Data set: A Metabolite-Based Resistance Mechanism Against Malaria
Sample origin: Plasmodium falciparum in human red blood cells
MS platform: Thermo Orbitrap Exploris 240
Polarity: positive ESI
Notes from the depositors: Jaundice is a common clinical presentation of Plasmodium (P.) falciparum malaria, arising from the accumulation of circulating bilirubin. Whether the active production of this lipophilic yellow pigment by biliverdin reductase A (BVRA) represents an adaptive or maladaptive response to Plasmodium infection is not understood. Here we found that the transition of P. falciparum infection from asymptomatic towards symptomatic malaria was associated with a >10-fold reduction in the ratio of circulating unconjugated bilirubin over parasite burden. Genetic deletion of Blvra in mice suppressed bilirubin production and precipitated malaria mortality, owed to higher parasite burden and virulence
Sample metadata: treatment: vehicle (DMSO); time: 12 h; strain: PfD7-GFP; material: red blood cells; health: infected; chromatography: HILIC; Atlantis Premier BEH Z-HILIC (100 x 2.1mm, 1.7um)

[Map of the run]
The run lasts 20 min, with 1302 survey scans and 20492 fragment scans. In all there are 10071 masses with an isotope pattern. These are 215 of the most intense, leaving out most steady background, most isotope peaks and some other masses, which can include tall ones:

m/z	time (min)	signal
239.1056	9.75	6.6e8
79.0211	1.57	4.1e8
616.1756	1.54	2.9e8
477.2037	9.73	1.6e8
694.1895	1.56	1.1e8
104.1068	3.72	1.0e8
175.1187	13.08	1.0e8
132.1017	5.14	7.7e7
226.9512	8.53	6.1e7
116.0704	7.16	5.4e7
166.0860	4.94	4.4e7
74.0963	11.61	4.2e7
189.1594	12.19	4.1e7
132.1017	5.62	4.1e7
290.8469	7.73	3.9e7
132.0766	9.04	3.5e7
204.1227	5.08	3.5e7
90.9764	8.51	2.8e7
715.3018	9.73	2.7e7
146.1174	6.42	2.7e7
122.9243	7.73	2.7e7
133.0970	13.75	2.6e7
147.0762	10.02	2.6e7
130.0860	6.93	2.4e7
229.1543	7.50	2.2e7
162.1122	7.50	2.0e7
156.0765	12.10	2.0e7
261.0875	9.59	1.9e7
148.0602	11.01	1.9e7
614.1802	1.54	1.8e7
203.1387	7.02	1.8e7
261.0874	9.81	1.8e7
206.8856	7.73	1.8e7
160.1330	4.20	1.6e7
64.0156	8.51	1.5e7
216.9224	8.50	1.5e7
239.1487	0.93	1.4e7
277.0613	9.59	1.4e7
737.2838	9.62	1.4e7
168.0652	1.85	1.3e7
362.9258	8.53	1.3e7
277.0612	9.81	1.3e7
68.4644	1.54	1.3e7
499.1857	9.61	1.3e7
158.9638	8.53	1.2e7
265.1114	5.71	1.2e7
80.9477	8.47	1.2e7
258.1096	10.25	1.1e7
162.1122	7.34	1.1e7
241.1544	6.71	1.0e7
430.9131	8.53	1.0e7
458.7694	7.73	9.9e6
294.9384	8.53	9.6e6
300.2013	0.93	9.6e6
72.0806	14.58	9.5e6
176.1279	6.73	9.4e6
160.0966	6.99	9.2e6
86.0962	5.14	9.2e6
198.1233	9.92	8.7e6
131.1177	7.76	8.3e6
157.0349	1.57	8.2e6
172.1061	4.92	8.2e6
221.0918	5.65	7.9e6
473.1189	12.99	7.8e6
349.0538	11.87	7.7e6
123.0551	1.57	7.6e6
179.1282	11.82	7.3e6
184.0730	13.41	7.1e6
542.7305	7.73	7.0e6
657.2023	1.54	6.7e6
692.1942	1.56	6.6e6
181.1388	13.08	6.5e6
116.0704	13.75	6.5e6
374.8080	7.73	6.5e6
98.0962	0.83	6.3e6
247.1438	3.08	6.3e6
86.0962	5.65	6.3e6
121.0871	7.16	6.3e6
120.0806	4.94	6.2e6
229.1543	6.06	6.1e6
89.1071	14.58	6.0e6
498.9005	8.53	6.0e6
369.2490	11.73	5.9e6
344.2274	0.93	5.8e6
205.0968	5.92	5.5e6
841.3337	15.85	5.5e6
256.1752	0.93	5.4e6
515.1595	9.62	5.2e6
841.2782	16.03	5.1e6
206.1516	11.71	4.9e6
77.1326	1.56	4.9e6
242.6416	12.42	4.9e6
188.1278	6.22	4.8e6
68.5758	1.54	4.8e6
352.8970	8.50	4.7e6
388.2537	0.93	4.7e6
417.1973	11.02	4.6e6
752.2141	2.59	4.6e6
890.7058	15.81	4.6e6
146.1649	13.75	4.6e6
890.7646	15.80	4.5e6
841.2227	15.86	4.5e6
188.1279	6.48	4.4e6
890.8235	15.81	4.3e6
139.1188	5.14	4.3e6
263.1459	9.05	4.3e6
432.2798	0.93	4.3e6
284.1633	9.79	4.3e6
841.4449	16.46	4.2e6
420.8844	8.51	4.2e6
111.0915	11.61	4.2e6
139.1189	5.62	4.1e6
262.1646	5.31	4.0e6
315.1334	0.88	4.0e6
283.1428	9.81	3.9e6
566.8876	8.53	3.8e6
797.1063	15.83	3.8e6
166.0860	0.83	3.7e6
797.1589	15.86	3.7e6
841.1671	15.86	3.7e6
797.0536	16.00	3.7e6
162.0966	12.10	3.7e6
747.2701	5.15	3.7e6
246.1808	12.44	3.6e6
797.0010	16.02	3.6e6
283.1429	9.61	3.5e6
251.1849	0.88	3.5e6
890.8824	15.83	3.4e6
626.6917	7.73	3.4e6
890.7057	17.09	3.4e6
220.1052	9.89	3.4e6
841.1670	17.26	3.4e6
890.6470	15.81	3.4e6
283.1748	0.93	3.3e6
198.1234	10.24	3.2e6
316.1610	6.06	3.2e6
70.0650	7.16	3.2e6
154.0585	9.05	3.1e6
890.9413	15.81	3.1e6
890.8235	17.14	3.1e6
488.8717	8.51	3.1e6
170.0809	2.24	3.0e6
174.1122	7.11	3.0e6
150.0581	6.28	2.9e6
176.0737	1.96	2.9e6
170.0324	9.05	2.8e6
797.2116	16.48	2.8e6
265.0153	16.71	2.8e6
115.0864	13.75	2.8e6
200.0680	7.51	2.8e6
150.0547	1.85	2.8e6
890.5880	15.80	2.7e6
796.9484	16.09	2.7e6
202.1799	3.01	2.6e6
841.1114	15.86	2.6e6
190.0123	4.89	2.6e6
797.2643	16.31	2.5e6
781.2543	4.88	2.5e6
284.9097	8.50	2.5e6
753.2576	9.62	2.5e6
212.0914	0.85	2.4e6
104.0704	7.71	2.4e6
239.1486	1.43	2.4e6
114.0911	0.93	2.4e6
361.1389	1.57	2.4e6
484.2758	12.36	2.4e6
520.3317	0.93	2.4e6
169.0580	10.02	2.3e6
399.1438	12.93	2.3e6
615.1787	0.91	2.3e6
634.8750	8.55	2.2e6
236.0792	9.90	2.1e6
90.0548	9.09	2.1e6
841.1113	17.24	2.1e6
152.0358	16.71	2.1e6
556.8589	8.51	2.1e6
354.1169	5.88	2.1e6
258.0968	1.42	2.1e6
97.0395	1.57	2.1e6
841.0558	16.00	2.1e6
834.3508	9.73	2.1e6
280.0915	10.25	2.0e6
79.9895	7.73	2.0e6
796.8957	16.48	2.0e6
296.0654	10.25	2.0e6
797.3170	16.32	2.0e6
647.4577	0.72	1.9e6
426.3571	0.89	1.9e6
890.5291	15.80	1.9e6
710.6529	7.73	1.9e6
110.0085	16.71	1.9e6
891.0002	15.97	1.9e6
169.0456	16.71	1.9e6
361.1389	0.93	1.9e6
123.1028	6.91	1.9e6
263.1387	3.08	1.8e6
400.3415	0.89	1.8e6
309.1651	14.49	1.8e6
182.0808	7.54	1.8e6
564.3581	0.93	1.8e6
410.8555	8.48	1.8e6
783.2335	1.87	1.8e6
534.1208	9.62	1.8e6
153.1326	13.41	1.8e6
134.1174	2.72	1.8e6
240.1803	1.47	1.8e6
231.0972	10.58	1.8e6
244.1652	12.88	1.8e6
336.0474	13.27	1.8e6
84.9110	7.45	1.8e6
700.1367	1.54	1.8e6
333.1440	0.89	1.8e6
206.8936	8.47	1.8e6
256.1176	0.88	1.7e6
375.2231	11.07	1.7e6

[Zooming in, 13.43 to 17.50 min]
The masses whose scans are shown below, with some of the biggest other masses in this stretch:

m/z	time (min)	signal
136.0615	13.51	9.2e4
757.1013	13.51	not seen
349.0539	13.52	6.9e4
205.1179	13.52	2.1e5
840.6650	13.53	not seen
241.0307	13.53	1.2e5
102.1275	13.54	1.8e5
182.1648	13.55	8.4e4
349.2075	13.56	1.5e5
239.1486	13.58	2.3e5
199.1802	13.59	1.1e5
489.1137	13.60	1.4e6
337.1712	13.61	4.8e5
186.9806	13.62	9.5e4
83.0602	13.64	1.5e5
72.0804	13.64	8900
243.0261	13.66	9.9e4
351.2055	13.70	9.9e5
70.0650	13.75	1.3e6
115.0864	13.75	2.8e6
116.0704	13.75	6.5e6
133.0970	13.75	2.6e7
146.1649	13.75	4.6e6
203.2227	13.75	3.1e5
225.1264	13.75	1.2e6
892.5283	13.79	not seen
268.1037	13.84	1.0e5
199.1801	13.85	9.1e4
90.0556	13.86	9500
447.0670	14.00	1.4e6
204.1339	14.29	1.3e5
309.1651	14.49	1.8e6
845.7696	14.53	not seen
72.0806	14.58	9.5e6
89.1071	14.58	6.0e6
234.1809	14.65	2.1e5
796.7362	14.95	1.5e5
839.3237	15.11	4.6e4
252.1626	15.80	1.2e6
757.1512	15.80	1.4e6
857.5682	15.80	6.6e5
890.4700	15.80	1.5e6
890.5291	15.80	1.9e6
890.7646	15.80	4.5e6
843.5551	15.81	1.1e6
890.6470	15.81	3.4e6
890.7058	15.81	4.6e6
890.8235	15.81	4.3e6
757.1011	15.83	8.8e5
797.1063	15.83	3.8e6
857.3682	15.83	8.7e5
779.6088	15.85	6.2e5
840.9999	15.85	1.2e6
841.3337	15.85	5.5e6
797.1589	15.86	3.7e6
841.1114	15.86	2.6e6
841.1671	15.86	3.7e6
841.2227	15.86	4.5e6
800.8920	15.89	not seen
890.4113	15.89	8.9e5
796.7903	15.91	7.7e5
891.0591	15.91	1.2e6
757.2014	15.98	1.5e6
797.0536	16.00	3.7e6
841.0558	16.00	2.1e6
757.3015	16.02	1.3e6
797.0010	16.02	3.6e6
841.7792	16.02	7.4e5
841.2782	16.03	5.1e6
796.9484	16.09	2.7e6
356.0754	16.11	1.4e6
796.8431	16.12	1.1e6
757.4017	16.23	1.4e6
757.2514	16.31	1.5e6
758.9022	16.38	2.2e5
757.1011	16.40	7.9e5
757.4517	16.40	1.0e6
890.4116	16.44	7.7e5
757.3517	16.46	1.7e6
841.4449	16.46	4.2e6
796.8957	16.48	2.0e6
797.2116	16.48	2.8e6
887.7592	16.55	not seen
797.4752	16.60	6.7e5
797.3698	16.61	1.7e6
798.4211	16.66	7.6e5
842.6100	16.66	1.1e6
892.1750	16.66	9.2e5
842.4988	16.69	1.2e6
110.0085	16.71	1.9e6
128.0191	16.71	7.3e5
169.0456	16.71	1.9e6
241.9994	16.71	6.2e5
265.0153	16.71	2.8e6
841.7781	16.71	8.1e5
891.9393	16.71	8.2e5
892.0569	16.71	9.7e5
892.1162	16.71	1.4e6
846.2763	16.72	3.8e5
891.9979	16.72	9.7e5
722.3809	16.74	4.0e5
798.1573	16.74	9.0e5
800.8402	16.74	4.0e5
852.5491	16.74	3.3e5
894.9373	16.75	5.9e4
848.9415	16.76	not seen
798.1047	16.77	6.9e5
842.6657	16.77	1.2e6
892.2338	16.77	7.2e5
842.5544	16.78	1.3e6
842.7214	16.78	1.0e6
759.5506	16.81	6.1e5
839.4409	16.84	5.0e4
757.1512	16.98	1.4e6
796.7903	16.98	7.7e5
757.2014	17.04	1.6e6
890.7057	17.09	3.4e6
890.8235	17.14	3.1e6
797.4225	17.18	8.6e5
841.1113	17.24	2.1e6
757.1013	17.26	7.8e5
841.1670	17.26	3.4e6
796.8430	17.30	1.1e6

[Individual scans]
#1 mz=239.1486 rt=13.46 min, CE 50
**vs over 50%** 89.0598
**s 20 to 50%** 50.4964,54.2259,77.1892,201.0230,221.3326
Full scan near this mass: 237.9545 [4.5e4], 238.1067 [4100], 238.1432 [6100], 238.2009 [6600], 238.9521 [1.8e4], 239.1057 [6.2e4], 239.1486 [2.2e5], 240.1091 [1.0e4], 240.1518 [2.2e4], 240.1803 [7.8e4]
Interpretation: The ion is C10H23O6+. This scan alone may not settle the call.

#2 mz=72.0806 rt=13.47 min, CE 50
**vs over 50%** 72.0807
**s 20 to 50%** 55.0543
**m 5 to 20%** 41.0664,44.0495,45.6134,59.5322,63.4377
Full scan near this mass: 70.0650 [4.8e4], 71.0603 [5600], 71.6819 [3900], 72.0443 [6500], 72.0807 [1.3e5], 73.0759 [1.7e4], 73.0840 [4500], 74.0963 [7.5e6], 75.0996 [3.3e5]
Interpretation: Losses from the precursor: NH3 to 55.0543, C2H4 to 44.0495. Assigned product ions: 55.0543 C4H7+, 44.0495 C2H6N+. Likely formula C4H9N ([M+H]+, ion C4H10N+). (p = 0.87).
Possible structures (probability): Pyrrolidine, C1CCNC1 as [M+H]+, p=22%; 1-aminobutan-2-ol, CCC(O)CN as [M+H-H2O]+, p=3%; not listed, p=75%

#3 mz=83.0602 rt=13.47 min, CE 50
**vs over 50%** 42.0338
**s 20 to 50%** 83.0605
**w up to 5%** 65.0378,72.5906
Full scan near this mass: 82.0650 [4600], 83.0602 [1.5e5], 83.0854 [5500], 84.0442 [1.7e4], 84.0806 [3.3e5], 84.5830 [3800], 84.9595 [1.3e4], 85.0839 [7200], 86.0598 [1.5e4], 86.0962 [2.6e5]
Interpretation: The ion is C4H7N2+. This scan alone may not settle the call. (p = 0.98)

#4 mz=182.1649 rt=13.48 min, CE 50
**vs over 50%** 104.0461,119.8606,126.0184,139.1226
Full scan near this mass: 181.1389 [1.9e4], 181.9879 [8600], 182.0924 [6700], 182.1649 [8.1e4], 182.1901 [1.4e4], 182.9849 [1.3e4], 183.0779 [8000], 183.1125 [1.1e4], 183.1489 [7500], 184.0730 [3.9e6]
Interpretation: Tentative composition C10H20N3+. Much of the strong signal is not assigned to this ion.

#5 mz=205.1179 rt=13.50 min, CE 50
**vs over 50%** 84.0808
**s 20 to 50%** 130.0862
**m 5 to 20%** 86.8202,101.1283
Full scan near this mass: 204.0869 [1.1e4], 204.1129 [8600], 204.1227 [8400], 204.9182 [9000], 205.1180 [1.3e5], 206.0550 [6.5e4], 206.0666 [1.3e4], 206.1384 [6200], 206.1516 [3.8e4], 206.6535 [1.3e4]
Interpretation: Losses from the precursor: C2H5NO2 to 130.0862. Assigned ions: 130.0862 C6H12NO2+, 84.0808 C5H10N+. Likely formula C8H16N2O4 ([M+H]+, ion C8H17N2O4+). (p = 1.00). Class: Carboxylic acids and derivatives.
Possible structures for C8H16N2O4 [M+H]+ (probability): CML - carboxymethyl lysine, NC(CCCCNCC(=O)O)C(=O)O, p=28%; not listed, p=72%

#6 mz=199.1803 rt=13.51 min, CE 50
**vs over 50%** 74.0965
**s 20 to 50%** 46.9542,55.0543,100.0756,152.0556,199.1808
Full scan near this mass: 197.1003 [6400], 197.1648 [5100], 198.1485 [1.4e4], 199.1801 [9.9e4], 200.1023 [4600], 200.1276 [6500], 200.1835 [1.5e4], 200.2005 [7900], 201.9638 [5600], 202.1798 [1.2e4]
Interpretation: Likely formula C11H22N2O ([M+H]+, ion C11H23N2O+). (p = 0.89). Class: Organic carbonic acids and derivatives.
Possible structures for C11H22N2O [M+H]+ (probability): 3-cyclohexyl-1,1-diethylurea, CCN(CC)C(=O)NC1CCCCC1, p=47%; not listed, p=53%

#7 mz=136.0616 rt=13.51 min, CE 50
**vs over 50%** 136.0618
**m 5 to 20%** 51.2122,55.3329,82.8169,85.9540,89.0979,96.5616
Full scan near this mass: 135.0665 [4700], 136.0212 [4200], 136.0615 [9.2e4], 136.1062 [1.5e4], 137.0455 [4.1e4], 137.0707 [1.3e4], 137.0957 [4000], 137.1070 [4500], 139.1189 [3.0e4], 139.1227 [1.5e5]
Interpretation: The ion is C5H6N5+. This scan alone may not settle the call.

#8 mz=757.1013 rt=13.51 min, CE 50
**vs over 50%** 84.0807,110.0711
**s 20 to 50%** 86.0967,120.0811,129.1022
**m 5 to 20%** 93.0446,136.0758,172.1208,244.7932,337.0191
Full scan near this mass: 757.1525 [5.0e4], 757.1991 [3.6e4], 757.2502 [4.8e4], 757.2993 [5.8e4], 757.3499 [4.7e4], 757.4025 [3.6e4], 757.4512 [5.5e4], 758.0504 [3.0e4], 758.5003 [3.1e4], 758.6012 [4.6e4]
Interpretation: Fragments with one fitting formula: 129.1022 C6H13N2O+, 120.0811 C8H10N+, 110.0711 C5H8N3+, 86.0967 C5H12N+, 84.0807 C5H10N+. Possible markers: 120.0811 (phenylalanine immonium), 110.0711 (histidine immonium), 86.0967 (leucine or isoleucine immonium).

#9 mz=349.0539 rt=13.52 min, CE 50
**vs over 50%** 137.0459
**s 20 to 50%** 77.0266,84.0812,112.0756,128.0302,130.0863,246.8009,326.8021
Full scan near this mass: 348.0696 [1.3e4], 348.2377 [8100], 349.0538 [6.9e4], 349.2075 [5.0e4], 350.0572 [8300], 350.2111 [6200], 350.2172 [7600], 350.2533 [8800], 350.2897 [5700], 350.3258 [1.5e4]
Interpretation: Likely formula C10H13N4O8P ([M+H]+, ion C10H14N4O8P+). This scan alone may not settle the call. (p = 0.71).
Possible structures for C10H13N4O8P [M+H]+ (probability): Inosine-5'-monophosphate, O=c1nc[nH]c2c1ncn2C1OC(COP(=O)(O)O)C(O)C1O, p=35%; not listed, p=65%

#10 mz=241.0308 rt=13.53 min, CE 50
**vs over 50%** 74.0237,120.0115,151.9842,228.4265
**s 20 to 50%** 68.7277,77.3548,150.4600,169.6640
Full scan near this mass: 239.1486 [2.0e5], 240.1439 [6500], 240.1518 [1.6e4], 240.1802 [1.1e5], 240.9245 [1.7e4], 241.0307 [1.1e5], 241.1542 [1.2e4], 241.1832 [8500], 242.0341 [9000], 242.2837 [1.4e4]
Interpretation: C6H12N2O4S2, seen as [M+H]+; assigned to Cystine, NC(CSSCC(N)C(=O)O)C(=O)O. Much of the strong signal is not assigned to this ion.

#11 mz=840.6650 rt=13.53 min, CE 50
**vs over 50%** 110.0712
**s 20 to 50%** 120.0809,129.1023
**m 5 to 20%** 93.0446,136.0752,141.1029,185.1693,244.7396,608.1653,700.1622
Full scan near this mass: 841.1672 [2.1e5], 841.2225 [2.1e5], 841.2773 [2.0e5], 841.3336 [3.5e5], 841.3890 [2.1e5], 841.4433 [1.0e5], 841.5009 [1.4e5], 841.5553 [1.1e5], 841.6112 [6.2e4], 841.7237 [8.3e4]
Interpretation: Fragments with one fitting formula: 136.0752 C8H10NO+, 129.1023 C6H13N2O+, 120.0809 C8H10N+, 110.0712 C5H8N3+, 93.0446 C5H5N2+. Possible markers: 120.0809 (phenylalanine immonium), 110.0712 (histidine immonium).

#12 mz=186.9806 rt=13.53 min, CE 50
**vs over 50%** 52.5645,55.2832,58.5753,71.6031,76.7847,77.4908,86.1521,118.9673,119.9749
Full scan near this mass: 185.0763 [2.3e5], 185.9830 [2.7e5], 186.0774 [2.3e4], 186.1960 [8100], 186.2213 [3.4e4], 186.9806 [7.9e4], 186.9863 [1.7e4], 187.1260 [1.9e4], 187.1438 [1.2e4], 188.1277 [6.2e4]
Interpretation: Likely inorganic or metal-containing ion. This scan alone may not settle the call. (p = 0.78)

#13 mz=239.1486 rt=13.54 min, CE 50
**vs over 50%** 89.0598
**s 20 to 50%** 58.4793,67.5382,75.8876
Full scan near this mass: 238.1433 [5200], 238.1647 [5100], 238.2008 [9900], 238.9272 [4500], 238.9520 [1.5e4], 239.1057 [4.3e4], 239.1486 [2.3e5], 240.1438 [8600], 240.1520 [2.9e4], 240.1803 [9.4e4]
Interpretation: The ion is C10H23O6+. This scan alone may not settle the call. (p = 0.95).
Possible structures for C10H22O6 [M+H]+ (probability): pentaethylene glycol, OCCOCCOCCOCCOCCO, p=42%; not listed, p=58%

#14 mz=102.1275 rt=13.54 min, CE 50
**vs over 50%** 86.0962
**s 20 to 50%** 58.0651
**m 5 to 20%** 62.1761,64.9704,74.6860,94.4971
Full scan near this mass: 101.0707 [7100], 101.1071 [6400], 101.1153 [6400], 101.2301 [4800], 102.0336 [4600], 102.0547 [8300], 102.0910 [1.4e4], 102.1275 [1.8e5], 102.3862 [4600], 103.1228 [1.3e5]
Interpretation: Likely formula C6H15N ([M+H]+, ion C6H16N+). (p = 0.83) Class: Organonitrogen compounds.

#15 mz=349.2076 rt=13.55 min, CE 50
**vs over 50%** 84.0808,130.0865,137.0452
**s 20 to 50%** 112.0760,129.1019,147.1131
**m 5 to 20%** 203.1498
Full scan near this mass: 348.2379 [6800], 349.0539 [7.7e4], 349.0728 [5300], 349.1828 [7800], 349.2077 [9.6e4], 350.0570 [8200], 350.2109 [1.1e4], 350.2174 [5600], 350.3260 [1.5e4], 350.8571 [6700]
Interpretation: Losses from the precursor: C6H10O4 to 203.1498. Assigned product ions: 147.1131 C6H15N2O2+, 130.0865 C6H12NO2+, 84.0808 C5H10N+. Likely formula C14H28N4O6 ([M+H]+, ion C14H29N4O6+). (p = 0.88).
Possible structures for C14H28N4O6 [M+H]+ (probability): Thr-Thr-Lys, CC(O)C(N)C(=O)NC(C(=O)NC(CCCCN)C(=O)O)C(C)O, p=43%; not listed, p=57%

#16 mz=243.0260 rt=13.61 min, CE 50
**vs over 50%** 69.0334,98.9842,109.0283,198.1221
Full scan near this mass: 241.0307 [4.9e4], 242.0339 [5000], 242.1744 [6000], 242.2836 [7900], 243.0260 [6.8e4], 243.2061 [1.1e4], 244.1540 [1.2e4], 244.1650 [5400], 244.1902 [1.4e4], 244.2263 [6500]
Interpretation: The ion is C6H12O8P+. (p = 1.00)

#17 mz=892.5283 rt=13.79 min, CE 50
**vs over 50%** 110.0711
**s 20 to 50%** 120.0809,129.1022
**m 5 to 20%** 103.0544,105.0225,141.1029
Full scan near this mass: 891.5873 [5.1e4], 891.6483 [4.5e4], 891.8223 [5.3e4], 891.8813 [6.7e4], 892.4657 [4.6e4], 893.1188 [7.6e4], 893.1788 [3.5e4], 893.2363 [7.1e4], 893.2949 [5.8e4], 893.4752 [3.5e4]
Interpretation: Fragments with one fitting formula: 129.1022 C6H13N2O+, 120.0809 C8H10N+, 110.0711 C5H8N3+, 103.0544 C8H7+. Possible markers: 120.0809 (phenylalanine immonium), 110.0711 (histidine immonium).

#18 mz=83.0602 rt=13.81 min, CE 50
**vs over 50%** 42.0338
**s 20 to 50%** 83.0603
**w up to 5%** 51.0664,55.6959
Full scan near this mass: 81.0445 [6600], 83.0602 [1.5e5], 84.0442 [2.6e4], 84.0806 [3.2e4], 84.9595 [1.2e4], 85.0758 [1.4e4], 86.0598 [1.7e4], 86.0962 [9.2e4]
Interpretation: The ion is C4H7N2+. This scan alone may not settle the call. (p = 0.98)

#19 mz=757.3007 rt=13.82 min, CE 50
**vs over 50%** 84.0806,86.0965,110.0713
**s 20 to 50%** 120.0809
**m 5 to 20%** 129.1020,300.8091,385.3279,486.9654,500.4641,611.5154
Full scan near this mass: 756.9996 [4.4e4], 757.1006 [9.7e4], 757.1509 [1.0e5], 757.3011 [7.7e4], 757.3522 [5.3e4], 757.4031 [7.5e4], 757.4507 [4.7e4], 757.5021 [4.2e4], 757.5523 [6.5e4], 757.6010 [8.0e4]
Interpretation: Fragments with one fitting formula: 129.1020 C6H13N2O+, 120.0809 C8H10N+, 110.0713 C5H8N3+, 86.0965 C5H12N+, 84.0806 C5H10N+. Possible markers: 120.0809 (phenylalanine immonium), 110.0713 (histidine immonium), 86.0965 (leucine or isoleucine immonium). The spectrum may be mixed.

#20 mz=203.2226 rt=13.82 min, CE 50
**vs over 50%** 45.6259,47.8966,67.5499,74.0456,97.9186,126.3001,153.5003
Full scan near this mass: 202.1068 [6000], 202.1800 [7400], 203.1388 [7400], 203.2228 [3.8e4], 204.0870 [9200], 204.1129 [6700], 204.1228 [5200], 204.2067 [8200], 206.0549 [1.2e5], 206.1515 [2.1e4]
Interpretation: The ion is C10H27N4+. This scan alone may not settle the call. Much of the strong signal is not assigned to this ion.

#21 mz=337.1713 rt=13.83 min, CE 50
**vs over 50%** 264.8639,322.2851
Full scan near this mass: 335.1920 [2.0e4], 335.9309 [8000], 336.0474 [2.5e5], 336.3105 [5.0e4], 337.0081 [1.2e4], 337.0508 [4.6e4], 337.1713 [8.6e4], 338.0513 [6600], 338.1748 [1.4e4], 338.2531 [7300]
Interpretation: The ion is C12H25N4O7+. This scan alone may not settle the call. Much of the strong signal is not assigned to this ion.

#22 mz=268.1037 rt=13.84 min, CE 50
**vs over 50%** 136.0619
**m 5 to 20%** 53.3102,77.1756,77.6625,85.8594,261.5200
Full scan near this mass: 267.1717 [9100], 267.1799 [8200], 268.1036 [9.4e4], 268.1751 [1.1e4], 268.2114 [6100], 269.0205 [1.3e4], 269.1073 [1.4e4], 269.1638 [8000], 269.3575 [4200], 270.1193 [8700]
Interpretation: Losses from the precursor: C5H8O4 to 136.0619. The ion is C10H14N5O4+. This scan alone may not settle the call. (p = 0.97).
Possible structures for C10H13N5O4 [M+H]+ (probability): 2-(hydroxymethyl)-5-(2-imino-1H-purin-9-yl)oxolane-3,4-diol, N=c1nc2c(c[nH]1)ncn2C1OC(CO)C(O)C1O, p=14%; Adenosine, Nc1ncnc2c1ncn2C1OC(CO)C(O)C1O, p=6%; Nc1nncc2c1ncn2C1OC(CO)C(O)C1O, p=3%; not listed, p=77%

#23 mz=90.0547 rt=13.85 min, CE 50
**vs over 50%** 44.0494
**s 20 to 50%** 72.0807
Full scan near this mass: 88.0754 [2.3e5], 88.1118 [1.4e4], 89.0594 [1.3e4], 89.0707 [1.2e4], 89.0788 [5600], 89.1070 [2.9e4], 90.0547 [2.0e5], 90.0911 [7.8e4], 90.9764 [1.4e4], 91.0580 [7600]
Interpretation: Losses from the precursor: CH2O2 to 44.0494. Likely formula C3H7NO2 ([M+H]+, ion C3H8NO2+). (p = 0.98). Class: Carboxylic acids and derivatives.
Possible structures for C3H7NO2 [M+H]+ (probability): Alanine, CC(N)C(=O)O, p=25%; Sarcosine, CNCC(=O)O, p=13%; not listed, p=62%

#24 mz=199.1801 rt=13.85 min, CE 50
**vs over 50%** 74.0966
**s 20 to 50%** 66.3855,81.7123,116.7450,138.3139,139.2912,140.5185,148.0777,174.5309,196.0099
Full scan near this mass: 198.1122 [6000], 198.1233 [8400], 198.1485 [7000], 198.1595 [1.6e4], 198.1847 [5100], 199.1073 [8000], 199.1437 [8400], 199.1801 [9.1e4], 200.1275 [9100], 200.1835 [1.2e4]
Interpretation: Likely formula C11H22N2O ([M+H]+, ion C11H23N2O+). Much of the strong signal is not assigned to this ion.

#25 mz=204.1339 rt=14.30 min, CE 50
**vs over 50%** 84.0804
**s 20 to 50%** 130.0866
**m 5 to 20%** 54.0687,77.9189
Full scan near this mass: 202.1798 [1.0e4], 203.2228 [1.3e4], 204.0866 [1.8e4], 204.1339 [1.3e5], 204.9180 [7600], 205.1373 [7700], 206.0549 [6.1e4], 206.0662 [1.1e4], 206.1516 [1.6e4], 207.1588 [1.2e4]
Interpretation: Assigned product ions: 130.0866 C6H12NO2+, 84.0804 C5H10N+. The ion is C8H18N3O3+. (p = 0.92). Class: Carboxylic acids and derivatives.
Possible structures for C8H17N3O3 [M+H]+ (probability): GK dipeptide, NCCCCC(NC(=O)CN)C(=O)O, p=28%; N(6)-carbamoylmethyllysine, NC(=O)CNCCCCC(N)C(=O)O, p=4%; lysylglycine, NCCCCC(N)C(=O)NCC(=O)O, p=4%; not listed, p=64%

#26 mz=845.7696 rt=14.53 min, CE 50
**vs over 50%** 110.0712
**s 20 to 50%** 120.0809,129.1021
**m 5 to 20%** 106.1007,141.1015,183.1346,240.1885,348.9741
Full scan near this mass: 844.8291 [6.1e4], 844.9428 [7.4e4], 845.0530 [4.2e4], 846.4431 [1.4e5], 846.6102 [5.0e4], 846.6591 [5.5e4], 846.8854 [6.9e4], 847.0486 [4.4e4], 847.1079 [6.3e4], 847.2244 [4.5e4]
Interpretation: Fragments with one fitting formula: 129.1021 C6H13N2O+, 120.0809 C8H10N+, 110.0712 C5H8N3+. Possible markers: 120.0809 (phenylalanine immonium), 110.0712 (histidine immonium).

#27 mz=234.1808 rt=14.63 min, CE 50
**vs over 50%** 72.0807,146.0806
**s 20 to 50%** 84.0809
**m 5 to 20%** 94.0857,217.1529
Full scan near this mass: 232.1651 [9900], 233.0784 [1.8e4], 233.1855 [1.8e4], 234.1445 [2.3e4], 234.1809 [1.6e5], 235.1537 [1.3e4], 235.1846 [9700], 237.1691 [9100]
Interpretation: Fragment formulas: 146.0806 C6H12NO3+, 72.0807 C4H10N+. Likely formula C10H23N3O3 ([M+H]+, ion C10H24N3O3+). (p = 0.96).
Possible structures for C10H23N3O3 [M+H]+ (probability): NCCCCNCCCNC(=O)C(O)CO (in silico), p=17%; NCCCNCCCCNC(=O)C(O)CO (in silico), p=5%; not listed, p=78%

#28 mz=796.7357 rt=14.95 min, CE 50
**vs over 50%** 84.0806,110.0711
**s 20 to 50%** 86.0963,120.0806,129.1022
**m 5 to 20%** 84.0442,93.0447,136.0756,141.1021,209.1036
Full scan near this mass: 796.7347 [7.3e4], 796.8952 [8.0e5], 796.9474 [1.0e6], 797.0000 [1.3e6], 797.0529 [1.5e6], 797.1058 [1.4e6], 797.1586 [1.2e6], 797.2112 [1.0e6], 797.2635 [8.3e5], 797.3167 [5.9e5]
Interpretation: Fragments with one fitting formula: 129.1022 C6H13N2O+, 120.0806 C8H10N+, 110.0711 C5H8N3+, 86.0963 C5H12N+, 84.0806 C5H10N+. Possible markers: 120.0806 (phenylalanine immonium), 110.0711 (histidine immonium), 86.0963 (leucine or isoleucine immonium). The spectrum may be mixed.

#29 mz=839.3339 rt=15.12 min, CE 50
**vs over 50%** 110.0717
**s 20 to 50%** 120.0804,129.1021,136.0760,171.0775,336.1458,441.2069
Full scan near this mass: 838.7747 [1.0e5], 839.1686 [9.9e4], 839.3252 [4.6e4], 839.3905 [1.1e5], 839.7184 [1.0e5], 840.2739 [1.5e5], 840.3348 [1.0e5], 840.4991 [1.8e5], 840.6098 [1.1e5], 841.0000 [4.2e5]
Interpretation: Fragments with one fitting formula: 136.0760 C8H10NO+, 129.1021 C6H13N2O+, 120.0804 C8H10N+, 110.0717 C5H8N3+. Possible markers: 136.0760 (tyrosine immonium), 120.0804 (phenylalanine immonium), 110.0717 (histidine immonium).

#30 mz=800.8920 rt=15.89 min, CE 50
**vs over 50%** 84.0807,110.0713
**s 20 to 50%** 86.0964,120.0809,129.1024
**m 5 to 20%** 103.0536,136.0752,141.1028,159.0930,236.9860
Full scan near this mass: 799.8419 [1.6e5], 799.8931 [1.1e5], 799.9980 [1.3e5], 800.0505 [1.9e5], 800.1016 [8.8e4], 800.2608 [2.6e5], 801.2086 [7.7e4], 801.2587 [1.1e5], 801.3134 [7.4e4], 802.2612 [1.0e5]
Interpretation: Fragments with one fitting formula: 129.1024 C6H13N2O+, 120.0809 C8H10N+, 110.0713 C5H8N3+, 86.0964 C5H12N+, 84.0807 C5H10N+. Possible markers: 120.0809 (phenylalanine immonium), 110.0713 (histidine immonium), 86.0964 (leucine or isoleucine immonium).

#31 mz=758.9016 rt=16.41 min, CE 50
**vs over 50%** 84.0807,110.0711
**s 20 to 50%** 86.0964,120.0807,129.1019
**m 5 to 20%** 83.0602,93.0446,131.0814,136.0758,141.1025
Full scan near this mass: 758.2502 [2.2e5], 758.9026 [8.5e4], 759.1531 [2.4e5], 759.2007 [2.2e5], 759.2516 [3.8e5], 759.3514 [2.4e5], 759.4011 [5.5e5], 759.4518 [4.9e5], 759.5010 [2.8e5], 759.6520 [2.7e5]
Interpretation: Fragments with one fitting formula: 129.1019 C6H13N2O+, 120.0807 C8H10N+, 110.0711 C5H8N3+, 86.0964 C5H12N+, 84.0807 C5H10N+. Possible markers: 120.0807 (phenylalanine immonium), 110.0711 (histidine immonium), 86.0964 (leucine or isoleucine immonium). The spectrum may be mixed.

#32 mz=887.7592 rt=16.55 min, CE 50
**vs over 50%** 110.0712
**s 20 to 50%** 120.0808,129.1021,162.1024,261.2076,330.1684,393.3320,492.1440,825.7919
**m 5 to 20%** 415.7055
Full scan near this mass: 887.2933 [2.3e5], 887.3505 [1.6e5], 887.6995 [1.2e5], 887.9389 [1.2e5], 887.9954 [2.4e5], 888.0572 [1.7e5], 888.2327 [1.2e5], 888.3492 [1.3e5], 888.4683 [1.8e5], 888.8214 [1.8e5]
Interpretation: Fragments with one fitting formula: 162.1024 C9H12N3+, 129.1021 C6H13N2O+, 120.0808 C8H10N+, 110.0712 C5H8N3+. Possible markers: 120.0808 (phenylalanine immonium), 110.0712 (histidine immonium).

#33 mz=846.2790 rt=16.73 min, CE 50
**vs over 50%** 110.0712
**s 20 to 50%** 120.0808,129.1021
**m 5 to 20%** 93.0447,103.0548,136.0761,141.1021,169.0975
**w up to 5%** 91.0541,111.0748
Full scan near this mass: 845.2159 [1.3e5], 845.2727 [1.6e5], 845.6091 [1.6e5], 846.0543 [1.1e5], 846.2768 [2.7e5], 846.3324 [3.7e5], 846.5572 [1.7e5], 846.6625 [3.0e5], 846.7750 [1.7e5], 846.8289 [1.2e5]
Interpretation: Fragments with one fitting formula: 136.0761 C8H10NO+, 129.1021 C6H13N2O+, 120.0808 C8H10N+, 110.0712 C5H8N3+, 93.0447 C5H5N2+. Possible markers: 120.0808 (phenylalanine immonium), 110.0712 (histidine immonium). The spectrum may be mixed.

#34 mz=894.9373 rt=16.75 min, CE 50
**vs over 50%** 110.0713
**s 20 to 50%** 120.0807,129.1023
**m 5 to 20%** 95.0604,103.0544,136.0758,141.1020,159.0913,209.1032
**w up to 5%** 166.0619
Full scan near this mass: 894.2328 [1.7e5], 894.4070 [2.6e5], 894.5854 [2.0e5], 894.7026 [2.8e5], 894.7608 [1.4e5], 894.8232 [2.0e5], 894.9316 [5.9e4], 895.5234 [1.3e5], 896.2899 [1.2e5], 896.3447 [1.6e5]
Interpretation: Fragments with one fitting formula: 136.0758 C8H10NO+, 129.1023 C6H13N2O+, 120.0807 C8H10N+, 110.0713 C5H8N3+, 95.0604 C5H7N2+. Possible markers: 120.0807 (phenylalanine immonium), 110.0713 (histidine immonium). The spectrum may be mixed.

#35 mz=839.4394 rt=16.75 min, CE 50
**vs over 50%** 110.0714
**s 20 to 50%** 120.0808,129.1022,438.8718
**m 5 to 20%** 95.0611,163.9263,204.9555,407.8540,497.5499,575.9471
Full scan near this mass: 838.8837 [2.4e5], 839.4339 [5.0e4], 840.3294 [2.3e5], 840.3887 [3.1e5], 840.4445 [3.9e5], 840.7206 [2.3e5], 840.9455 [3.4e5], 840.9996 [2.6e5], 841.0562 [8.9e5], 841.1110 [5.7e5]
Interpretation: Fragments with one fitting formula: 129.1022 C6H13N2O+, 120.0808 C8H10N+, 110.0714 C5H8N3+. Possible markers: 120.0808 (phenylalanine immonium), 110.0714 (histidine immonium). The spectrum may be mixed.

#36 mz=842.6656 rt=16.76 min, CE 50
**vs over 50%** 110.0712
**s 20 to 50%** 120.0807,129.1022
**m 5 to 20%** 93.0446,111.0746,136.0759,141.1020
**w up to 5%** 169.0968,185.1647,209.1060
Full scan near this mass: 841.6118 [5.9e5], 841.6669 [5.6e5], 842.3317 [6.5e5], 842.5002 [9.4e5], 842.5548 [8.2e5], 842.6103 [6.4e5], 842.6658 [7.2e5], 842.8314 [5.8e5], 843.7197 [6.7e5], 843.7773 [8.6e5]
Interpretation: Fragments with one fitting formula: 136.0759 C8H10NO+, 129.1022 C6H13N2O+, 120.0807 C8H10N+, 110.0712 C5H8N3+, 93.0446 C5H5N2+. Possible markers: 120.0807 (phenylalanine immonium), 110.0712 (histidine immonium). The spectrum may be mixed.

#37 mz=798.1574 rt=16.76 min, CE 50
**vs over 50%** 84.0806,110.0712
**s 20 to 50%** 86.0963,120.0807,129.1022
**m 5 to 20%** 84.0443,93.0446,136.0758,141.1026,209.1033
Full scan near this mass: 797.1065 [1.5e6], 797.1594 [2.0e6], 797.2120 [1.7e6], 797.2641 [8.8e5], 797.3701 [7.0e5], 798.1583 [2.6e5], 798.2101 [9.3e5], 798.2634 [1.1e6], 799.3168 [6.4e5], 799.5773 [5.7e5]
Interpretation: Fragments with one fitting formula: 129.1022 C6H13N2O+, 120.0807 C8H10N+, 110.0712 C5H8N3+, 86.0963 C5H12N+, 84.0806 C5H10N+. Possible markers: 120.0807 (phenylalanine immonium), 110.0712 (histidine immonium), 86.0963 (leucine or isoleucine immonium). The spectrum may be mixed.

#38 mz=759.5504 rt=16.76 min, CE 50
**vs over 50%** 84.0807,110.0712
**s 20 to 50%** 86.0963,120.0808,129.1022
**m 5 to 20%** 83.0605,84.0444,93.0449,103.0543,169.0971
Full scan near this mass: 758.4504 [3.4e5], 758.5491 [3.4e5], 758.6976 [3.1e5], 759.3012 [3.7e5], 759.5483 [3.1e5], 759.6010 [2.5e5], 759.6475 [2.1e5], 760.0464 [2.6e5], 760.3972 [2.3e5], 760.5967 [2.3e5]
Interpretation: Fragments with one fitting formula: 129.1022 C6H13N2O+, 120.0808 C8H10N+, 110.0712 C5H8N3+, 86.0963 C5H12N+, 84.0807 C5H10N+. Possible markers: 120.0808 (phenylalanine immonium), 110.0712 (histidine immonium), 86.0963 (leucine or isoleucine immonium). The spectrum may be mixed.

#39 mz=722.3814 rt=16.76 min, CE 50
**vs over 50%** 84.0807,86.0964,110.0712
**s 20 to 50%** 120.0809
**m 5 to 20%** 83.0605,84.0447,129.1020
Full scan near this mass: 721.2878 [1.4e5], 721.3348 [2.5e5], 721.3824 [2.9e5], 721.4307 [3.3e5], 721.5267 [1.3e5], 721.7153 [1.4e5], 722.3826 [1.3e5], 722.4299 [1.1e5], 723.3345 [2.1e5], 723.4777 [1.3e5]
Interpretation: Fragments with one fitting formula: 120.0809 C8H10N+, 110.0712 C5H8N3+, 86.0964 C5H12N+, 84.0807 C5H10N+, 83.0605 C4H7N2+. Possible markers: 120.0809 (phenylalanine immonium), 110.0712 (histidine immonium), 86.0964 (leucine or isoleucine immonium). The spectrum may be mixed.

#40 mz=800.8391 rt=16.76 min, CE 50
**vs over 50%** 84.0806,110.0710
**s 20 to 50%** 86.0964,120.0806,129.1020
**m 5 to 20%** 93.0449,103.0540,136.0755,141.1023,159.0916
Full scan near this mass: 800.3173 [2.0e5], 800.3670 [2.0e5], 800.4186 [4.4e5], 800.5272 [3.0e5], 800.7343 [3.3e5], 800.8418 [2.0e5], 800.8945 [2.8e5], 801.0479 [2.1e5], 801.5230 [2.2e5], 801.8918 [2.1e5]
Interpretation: Fragments with one fitting formula: 129.1020 C6H13N2O+, 120.0806 C8H10N+, 110.0710 C5H8N3+, 86.0964 C5H12N+, 84.0806 C5H10N+. Possible markers: 120.0806 (phenylalanine immonium), 110.0710 (histidine immonium), 86.0964 (leucine or isoleucine immonium). The spectrum may be mixed.

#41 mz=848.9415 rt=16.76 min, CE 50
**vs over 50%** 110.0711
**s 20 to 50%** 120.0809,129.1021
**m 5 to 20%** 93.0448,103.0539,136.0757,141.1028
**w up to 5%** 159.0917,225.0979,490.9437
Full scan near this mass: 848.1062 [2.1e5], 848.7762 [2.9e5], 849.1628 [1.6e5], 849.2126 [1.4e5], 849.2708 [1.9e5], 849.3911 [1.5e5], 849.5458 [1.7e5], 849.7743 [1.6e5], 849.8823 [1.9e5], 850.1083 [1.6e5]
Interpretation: Fragments with one fitting formula: 136.0757 C8H10NO+, 129.1021 C6H13N2O+, 120.0809 C8H10N+, 110.0711 C5H8N3+, 93.0448 C5H5N2+. Possible markers: 120.0809 (phenylalanine immonium), 110.0711 (histidine immonium).

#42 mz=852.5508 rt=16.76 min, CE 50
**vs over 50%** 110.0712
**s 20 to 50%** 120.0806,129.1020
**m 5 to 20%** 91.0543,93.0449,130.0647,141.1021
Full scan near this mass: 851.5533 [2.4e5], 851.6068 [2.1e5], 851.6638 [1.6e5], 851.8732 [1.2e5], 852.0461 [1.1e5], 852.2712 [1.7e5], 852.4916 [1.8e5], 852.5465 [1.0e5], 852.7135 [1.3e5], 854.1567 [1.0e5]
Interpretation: Fragments with one fitting formula: 141.1021 C7H13N2O+, 129.1020 C6H13N2O+, 120.0806 C8H10N+, 110.0712 C5H8N3+, 93.0449 C5H5N2+. Possible markers: 120.0806 (phenylalanine immonium), 110.0712 (histidine immonium). The spectrum may be mixed.

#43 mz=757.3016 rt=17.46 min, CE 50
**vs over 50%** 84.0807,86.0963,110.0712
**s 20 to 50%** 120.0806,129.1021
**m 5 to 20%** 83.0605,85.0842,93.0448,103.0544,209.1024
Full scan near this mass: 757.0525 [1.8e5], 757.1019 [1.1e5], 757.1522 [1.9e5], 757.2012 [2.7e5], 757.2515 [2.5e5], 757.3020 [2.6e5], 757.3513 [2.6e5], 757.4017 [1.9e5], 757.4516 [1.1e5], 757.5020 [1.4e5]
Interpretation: Fragments with one fitting formula: 129.1021 C6H13N2O+, 120.0806 C8H10N+, 110.0712 C5H8N3+, 86.0963 C5H12N+, 84.0807 C5H10N+. Possible markers: 120.0806 (phenylalanine immonium), 110.0712 (histidine immonium), 86.0963 (leucine or isoleucine immonium). Formula candidates: C26H53N4O19S+ 0.30. The spectrum may be mixed.

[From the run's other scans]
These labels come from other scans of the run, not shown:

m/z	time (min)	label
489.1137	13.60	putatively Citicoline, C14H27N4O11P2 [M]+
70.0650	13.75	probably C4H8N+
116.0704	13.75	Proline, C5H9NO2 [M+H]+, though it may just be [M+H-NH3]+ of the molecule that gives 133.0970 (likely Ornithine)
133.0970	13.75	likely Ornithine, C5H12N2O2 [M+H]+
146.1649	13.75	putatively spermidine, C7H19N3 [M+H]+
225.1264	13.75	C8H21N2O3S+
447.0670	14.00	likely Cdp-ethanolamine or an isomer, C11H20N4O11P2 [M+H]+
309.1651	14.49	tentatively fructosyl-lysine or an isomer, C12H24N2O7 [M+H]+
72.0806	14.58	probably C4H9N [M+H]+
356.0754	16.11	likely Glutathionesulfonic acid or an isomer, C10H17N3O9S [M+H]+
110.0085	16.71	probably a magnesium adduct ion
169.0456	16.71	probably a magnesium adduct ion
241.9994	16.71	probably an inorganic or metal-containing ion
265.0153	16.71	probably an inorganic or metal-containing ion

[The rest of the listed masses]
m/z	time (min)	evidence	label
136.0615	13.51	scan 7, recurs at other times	probably C5H6N5+ (perhaps background, or a peak's tail)
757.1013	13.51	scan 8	no label
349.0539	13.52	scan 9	probably C10H13N4O8P [M+H]+
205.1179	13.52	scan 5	probably C8H16N2O4 [M+H]+
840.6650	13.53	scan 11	no label
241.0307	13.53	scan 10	likely Cystine, C6H12N2O4S2 [M+H]+ (the spectrum may be mixed)
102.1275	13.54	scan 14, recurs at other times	probably C6H15N [M+H]+ (perhaps background, or a peak's tail)
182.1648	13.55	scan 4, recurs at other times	tentatively C10H20N3+ (the spectrum may be mixed) (perhaps background, or a peak's tail)
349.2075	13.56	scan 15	probably C14H28N4O6 [M+H]+
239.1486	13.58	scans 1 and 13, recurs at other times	probably C10H23O6+ (perhaps background, or a peak's tail)
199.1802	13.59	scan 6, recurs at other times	probably C11H22N2O [M+H]+ (perhaps background, or a peak's tail)
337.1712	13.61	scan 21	probably C12H25N4O7+ (the spectrum may be mixed)
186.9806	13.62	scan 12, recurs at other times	probably an inorganic or metal-containing ion (perhaps background, or a peak's tail)
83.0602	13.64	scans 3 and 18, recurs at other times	probably C4H7N2+ (perhaps background, or a peak's tail)
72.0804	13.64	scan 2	probably C4H9N [M+H]+
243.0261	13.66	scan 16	C6H12O8P+
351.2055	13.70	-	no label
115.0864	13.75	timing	probably [M+H-H2O]+ of the molecule that gives 133.0970 (likely Ornithine)
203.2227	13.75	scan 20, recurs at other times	probably C10H27N4+ (the spectrum may be mixed) (perhaps background, or a peak's tail)
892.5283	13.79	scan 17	no label
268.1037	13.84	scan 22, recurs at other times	probably C10H14N5O4+ (perhaps background, or a peak's tail)
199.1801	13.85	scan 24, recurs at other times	probably C11H22N2O [M+H]+ (the spectrum may be mixed) (perhaps background, or a peak's tail)
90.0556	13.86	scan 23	probably C3H7NO2 [M+H]+
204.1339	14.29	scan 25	C8H18N3O3+
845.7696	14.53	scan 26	no label
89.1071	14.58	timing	probably [M+NH4]+ of the molecule that gives 72.0806 (C4H9N)
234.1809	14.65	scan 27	probably C10H23N3O3 [M+H]+
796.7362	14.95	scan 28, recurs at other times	no label (perhaps background, or a peak's tail)
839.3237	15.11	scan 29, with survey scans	probably an isotope peak of 837.3314
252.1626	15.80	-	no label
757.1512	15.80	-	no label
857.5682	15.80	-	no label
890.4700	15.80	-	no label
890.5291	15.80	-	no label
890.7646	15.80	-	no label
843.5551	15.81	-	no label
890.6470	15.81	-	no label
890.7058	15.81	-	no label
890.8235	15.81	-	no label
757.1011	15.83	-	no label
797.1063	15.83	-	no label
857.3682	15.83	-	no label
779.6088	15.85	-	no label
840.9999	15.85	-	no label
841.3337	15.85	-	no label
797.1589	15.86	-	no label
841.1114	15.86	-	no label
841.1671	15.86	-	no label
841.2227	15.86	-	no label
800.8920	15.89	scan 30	no label
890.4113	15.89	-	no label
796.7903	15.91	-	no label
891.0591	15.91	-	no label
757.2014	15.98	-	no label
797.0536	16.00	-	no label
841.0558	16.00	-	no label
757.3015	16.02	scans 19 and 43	no label
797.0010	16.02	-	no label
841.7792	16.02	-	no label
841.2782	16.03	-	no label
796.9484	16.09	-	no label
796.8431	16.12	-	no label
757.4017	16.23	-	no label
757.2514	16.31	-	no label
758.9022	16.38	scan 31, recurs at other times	no label (perhaps background, or a peak's tail)
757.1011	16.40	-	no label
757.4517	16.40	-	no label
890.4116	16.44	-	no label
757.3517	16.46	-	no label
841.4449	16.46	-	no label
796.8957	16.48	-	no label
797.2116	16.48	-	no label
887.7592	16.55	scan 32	no label
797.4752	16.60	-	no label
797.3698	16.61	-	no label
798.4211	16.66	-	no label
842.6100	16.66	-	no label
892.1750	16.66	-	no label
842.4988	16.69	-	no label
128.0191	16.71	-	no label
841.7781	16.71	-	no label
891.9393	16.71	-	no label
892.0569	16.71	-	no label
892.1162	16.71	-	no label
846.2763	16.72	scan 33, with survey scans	probably an isotope peak of 845.7732
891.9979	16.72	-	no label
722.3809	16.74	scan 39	no label
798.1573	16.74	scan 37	no label
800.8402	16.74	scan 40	no label
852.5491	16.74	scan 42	no label
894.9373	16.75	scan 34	no label
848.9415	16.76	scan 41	no label
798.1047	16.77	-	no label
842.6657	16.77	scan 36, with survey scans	probably an isotope peak of 841.6674
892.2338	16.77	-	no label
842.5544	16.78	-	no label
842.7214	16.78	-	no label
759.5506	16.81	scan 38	no label
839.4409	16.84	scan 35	no label
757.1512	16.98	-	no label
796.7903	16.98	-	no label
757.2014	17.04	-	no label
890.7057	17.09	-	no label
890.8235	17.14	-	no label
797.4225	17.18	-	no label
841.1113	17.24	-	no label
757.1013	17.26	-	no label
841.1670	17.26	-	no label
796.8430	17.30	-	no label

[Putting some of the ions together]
- At 13.75 min, 2 masses probably come from one molecule, likely Ornithine (C5H12N2O2): 133.0970 [M+H]+ and 115.0864 [M+H-H2O]+.
- At 14.58 min, 2 masses probably come from one molecule, C4H9N: 72.0806 [M+H]+ and 89.1071 [M+NH4]+.